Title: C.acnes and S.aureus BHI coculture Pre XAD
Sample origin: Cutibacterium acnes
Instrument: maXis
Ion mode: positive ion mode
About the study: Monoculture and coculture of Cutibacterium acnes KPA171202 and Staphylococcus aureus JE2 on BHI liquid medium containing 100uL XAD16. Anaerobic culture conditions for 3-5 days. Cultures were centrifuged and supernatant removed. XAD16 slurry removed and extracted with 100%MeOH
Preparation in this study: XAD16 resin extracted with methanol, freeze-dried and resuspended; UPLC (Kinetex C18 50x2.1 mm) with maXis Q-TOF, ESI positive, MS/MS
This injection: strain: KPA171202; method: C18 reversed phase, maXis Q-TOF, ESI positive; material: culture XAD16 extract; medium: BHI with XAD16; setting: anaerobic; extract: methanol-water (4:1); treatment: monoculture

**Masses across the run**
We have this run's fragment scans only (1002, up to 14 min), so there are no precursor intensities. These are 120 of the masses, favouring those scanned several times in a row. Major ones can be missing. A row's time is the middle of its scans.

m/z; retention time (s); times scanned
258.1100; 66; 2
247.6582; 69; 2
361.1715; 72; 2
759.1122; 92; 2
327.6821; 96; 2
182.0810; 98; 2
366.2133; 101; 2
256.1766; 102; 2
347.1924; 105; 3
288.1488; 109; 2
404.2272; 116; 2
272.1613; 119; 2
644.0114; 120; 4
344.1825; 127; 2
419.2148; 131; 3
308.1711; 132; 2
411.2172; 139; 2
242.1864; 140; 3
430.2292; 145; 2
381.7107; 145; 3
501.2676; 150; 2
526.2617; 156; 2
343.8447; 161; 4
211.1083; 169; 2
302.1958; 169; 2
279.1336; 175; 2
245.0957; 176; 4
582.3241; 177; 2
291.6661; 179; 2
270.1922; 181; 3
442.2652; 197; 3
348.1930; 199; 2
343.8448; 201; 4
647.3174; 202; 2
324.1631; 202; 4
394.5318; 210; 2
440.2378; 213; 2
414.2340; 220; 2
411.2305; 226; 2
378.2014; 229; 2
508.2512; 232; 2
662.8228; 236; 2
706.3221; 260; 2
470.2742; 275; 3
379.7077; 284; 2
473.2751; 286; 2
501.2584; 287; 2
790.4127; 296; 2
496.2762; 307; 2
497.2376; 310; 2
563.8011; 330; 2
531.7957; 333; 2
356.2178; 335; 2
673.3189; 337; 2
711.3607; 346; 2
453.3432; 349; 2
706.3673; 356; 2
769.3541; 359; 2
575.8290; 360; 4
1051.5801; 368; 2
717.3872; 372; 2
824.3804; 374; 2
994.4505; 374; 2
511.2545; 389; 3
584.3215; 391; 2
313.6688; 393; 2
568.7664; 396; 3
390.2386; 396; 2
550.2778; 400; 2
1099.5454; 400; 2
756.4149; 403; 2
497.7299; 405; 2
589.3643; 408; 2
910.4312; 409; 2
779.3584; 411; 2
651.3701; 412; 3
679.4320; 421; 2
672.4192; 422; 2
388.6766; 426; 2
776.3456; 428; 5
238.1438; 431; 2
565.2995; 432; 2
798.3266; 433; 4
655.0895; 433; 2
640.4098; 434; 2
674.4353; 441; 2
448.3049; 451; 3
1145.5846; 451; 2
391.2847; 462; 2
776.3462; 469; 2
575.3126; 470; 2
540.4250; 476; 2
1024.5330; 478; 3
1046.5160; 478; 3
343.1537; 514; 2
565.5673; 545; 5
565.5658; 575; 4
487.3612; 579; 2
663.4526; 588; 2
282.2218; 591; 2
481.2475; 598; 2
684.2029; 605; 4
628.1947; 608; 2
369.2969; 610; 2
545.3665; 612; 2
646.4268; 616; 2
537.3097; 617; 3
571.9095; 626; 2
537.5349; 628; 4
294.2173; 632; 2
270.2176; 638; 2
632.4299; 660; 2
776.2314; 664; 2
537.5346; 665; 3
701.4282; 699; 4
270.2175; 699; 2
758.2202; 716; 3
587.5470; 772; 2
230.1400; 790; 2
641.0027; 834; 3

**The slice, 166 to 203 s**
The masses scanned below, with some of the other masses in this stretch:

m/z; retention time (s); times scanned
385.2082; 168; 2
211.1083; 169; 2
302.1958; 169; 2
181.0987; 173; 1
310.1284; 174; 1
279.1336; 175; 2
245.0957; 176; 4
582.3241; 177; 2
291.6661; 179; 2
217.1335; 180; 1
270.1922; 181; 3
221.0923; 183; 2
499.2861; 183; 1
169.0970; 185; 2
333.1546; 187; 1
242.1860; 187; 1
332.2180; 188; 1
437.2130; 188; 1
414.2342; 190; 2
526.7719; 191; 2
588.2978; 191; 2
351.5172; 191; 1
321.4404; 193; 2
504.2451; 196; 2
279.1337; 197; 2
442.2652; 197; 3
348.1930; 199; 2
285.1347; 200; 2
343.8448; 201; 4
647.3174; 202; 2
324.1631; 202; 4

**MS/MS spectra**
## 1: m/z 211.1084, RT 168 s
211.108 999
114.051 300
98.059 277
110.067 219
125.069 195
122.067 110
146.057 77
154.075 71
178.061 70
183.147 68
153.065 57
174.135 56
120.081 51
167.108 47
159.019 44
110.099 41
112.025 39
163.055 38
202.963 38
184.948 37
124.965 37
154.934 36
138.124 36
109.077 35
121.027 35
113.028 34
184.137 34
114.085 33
Tentative composition C10H15N2O3+. A better scan would help confirm this.

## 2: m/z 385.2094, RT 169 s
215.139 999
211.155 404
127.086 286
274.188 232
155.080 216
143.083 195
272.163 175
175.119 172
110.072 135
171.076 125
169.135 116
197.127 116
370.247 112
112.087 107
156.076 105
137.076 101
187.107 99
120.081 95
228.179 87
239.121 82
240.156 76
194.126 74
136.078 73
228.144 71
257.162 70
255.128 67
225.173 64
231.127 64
Tentative composition C17H29N4O6+. A better scan would help confirm this. Confidence 0.79.
Fragment ions: 240.156 C8H22N3O5+; 215.139 C10H19N2O3+; 211.155 C10H19N4O+; 187.107 C8H15N2O3+; 175.119 C6H15N4O2+; 171.076 C7H11N2O3+; 156.076 C6H10N3O2+; 127.086 C6H11N2O+; 120.081 C8H10N+; 112.087 C5H10N3+; 110.072 C5H8N3+

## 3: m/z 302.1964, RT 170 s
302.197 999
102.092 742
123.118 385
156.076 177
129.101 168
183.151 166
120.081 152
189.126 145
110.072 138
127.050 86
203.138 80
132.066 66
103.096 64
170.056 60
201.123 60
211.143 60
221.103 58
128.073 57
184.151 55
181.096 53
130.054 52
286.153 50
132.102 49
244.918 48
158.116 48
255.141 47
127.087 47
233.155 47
Tentative composition C15H28NO5+. A better scan would help confirm this. Confidence 0.80.
Candidates for C15H27NO5 [M+H]+, with the chance of each: CC1(C)CC(OC(=O)CCC(=O)O)CC(C)(C)N1CCO (0.14); CCON1C(C)(C)CC(OC(=O)CCC(=O)O)CC1(C)C (0.13); none of these (0.73)
Fragment ions: 302.197 C15H28NO5+ precursor; 132.102 C6H14NO2+; 132.066 C5H10NO3+; 123.118 C9H15+; 120.081 C8H10N+; 102.092 C5H12NO+

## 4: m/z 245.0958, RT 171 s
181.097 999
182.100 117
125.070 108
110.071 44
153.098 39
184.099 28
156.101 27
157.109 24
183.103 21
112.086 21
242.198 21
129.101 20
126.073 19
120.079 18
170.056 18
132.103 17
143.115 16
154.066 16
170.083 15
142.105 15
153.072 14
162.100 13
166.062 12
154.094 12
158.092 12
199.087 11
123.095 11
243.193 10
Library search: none. Formula candidates: C10H17N2O3S+ 0.12.

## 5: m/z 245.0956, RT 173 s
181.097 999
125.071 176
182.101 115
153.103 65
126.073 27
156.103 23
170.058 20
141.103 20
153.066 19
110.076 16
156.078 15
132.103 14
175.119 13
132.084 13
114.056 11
Tentatively Cyclo(L-Pro-OMet), C[S+]([O-])CCC1NC(=O)C2CCCN2C1=O or a related isomer (C10H16N2O3S, [M+H]+). Confidence 0.63. Likely class: Carboxylic acids and derivatives.
Fragment ions: 181.097 C9H13N2O2+ (loss of CH4OS); 153.103 C8H13N2O+ (loss of C2H4O2S); 125.071 C6H9N2O+

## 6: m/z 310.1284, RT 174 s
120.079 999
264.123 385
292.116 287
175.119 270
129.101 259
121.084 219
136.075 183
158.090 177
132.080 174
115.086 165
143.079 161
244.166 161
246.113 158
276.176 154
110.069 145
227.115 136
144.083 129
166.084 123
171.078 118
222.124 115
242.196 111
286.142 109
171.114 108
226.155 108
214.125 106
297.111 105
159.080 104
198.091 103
Tentative composition C15H20NO6+. This ion alone may not settle the call.

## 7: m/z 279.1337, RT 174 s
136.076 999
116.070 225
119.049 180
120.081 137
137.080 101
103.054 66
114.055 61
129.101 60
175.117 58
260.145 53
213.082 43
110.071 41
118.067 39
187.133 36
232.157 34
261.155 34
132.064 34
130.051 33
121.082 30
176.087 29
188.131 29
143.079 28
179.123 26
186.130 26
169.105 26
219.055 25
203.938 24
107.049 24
Tentatively tyrosyl-proline, NC(Cc1ccc(O)cc1)C(=O)N1CCCC1C(=O)O or a related isomer (C14H18N2O4, [M+H]+). Confidence 0.51. Likely class: Carboxylic acids and derivatives.
Fragment ions: 136.076 C8H10NO+; 120.081 C8H10N+; 119.049 C8H7O+; 116.070 C5H10NO2+; 114.055 C5H8NO2+; 103.054 C8H7+

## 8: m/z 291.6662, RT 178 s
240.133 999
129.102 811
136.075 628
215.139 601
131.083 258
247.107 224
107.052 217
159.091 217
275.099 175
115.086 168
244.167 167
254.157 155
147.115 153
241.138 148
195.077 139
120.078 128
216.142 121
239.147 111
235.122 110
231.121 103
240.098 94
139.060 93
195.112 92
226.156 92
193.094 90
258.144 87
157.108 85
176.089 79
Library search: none. No formula scored well.

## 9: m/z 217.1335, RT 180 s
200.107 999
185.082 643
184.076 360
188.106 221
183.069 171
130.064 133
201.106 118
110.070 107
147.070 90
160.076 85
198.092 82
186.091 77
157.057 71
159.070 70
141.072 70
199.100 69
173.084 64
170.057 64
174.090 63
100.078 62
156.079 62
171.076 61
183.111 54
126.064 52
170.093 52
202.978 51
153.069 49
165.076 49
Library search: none. No formula scored well. Mass differences fit NH3 to 200.107.

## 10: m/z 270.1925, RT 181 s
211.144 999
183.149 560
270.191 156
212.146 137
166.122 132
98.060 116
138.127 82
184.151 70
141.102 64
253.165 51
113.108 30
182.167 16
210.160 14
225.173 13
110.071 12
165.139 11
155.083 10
Tentatively cyclo(L-Leu-Arg), CC(C)CC1NC(=O)C(CCCNC(=N)N)NC1=O or a related isomer (C12H23N5O2, [M+H]+). Confidence 0.51. Likely class: Carboxylic acids and derivatives.
Candidates for C12H23N5O2 [M+H]+, with the chance of each: cyclo(L-Leu-Arg), CC(C)CC1NC(=O)C(CCCNC(=N)N)NC1=O (0.36); CCC(C)C1NC(=O)C(CCCNC(=N)N)NC1=O (in silico) (0.08); none of these (0.56)
Fragment ions: 270.191 C12H24N5O2+ precursor; 253.165 C12H21N4O2+ (loss of NH3); 211.144 C11H19N2O2+ (loss of CH5N3); 183.149 C10H19N2O+ (loss of C2H5N3O); 166.122 C10H16NO+; 141.102 C7H13N2O+; 138.127 C9H16N+; 98.060 C5H8NO+

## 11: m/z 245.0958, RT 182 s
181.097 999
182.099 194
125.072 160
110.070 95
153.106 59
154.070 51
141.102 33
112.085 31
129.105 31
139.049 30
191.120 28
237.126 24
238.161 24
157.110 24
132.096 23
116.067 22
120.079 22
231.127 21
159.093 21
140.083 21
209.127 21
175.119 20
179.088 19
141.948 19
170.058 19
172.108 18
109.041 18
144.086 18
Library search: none. Formula candidates: C10H17N2O3S+ 0.13. Low-mass fragments fit 125.072 C6H9N2O+.

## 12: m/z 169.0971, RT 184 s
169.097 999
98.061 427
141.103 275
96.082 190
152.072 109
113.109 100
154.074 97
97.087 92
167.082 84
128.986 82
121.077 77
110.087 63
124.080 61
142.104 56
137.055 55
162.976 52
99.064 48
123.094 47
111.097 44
Ion formula C8H13N2O2+; adduct and structure open. A better scan would help confirm this.

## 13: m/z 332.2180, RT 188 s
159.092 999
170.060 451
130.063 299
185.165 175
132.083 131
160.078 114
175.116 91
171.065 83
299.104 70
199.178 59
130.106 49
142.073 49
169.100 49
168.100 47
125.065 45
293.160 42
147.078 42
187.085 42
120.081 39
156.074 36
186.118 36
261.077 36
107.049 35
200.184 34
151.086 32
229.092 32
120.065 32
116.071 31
Tentative composition C15H30N3O5+. A better scan would help confirm this. Confidence 0.83.
Fragment ions: 185.165 C10H21N2O+; 170.060 C11H8NO+; 159.092 C10H11N2+

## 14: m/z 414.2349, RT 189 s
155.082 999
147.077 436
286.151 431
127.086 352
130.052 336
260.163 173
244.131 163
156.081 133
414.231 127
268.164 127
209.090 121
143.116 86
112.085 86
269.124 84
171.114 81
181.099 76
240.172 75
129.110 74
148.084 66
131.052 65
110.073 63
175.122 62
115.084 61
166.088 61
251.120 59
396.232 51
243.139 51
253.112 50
Tentatively CC(C)CC(NC(=O)CNC(=O)C1CCCN1)C(=O)NC(CCC(N)=O)C(=O)O or a related isomer (C18H31N5O6, [M+H]+). Confidence 0.50. Likely class: Polypeptides.
Candidates for C18H31N5O6 [M+H]+, with the chance of each: CC(C)CC(NC(=O)CNC(=O)C1CCCN1)C(=O)NC(CCC(N)=O)C(=O)O (0.19); CCC(C)C(NC(=O)CNC(=O)C1CCCN1)C(=O)NC(CCC(N)=O)C(=O)O (in silico) (0.05); none of these (0.76)
Fragment ions: 414.231 C18H32N5O6+ precursor; 286.151 C11H20N5O4+; 269.124 C11H17N4O4+; 175.122 C11H15N2+; 156.081 C11H10N+; 155.082 C7H11N2O2+; 147.077 C5H11N2O3+; 130.052 C8H6N2+•; 127.086 C6H11N2O+

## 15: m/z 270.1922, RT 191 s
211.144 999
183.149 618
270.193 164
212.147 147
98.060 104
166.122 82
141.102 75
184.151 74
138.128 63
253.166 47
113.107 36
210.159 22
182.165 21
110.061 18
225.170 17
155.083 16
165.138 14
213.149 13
Tentatively cyclo(L-Leu-Arg), CC(C)CC1NC(=O)C(CCCNC(=N)N)NC1=O or a related isomer (C12H23N5O2, [M+H]+). Confidence 0.51. Likely class: Carboxylic acids and derivatives.
Candidates for C12H23N5O2 [M+H]+, with the chance of each: cyclo(L-Leu-Arg), CC(C)CC1NC(=O)C(CCCNC(=N)N)NC1=O (0.36); CCC(C)C1NC(=O)C(CCCNC(=N)N)NC1=O (in silico) (0.08); none of these (0.56)
Fragment ions: 270.193 C12H24N5O2+ precursor; 253.166 C12H21N4O2+ (loss of NH3); 211.144 C11H19N2O2+ (loss of CH5N3); 183.149 C10H19N2O+ (loss of C2H5N3O); 166.122 C10H16NO+; 141.102 C7H13N2O+; 138.128 C9H16N+; 98.060 C5H8NO+

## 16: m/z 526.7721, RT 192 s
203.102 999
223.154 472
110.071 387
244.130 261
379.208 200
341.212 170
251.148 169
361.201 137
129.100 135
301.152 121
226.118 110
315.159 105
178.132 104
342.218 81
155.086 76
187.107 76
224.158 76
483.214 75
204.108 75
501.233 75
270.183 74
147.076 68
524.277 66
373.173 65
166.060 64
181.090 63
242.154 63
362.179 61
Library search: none. No formula scored well. Low-mass fragments fit 155.086 C12H11+, 147.076 C5H11N2O3+, 110.071 C5H8N3+.

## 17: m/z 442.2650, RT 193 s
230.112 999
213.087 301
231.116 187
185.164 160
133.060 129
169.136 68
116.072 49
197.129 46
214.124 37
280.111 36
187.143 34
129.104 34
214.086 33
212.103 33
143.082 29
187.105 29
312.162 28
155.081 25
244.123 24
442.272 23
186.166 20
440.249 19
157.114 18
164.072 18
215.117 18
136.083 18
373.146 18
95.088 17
Likely formula C20H35N5O6 ([M+H]+, ion C20H36N5O6+).

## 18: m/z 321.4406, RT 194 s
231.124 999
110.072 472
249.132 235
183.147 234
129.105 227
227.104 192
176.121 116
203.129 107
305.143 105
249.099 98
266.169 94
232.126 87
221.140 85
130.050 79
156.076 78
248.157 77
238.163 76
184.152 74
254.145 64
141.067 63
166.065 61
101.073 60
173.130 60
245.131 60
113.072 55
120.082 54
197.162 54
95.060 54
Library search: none. No formula scored well. Low-mass fragments fit 120.082 C8H10N+, 95.060 C5H7N2+.

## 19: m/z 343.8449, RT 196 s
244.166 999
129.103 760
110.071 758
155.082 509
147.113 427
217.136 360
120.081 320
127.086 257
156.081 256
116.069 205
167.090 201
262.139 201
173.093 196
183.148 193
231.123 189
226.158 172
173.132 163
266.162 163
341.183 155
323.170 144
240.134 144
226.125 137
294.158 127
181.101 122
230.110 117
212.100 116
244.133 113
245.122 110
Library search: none. No formula scored well. Low-mass fragments fit 129.103 C6H13N2O+, 120.081 C8H10N+, 110.071 C5H8N3+.

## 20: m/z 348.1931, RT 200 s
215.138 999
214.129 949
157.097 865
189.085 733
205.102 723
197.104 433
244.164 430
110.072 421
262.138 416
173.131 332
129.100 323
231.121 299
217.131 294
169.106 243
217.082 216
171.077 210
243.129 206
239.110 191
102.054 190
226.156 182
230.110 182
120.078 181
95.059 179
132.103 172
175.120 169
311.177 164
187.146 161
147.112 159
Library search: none. No formula scored well. Low-mass fragments fit 102.054 C4H8NO2+.

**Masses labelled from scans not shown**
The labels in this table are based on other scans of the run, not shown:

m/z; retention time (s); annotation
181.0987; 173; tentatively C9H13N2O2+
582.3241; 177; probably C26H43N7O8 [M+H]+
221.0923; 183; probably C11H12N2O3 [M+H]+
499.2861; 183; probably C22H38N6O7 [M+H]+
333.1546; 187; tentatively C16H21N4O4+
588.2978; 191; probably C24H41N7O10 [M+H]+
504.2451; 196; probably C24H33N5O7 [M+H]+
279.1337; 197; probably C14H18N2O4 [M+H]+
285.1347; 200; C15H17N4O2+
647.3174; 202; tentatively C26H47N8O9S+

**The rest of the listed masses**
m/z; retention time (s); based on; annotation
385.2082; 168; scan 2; tentatively C17H29N4O6+
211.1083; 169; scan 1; tentatively C10H15N2O3+
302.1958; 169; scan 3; tentatively C15H28NO5+
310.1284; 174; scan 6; tentatively C15H20NO6+
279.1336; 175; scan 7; tentatively tyrosyl-proline or an isomer, C14H18N2O4 [M+H]+
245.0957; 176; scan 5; tentatively Cyclo(L-Pro-OMet) or an isomer, C10H16N2O3S [M+H]+
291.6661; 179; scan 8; unassigned
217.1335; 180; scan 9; unassigned
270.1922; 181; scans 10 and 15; tentatively cyclo(L-Leu-Arg) or an isomer, C12H23N5O2 [M+H]+
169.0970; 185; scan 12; probably C8H13N2O2+
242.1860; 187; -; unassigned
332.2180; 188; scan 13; tentatively C15H30N3O5+
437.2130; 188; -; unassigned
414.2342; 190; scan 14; tentatively CC(C)CC(NC(=O)CNC(=O)C1CCCN1)C(=O)NC(CCC(N)=O)C(=O)O or an isomer, C18H31N5O6 [M+H]+
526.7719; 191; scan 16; unassigned
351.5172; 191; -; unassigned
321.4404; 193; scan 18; unassigned
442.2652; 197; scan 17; probably C20H35N5O6 [M+H]+
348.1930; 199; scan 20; unassigned
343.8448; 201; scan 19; unassigned
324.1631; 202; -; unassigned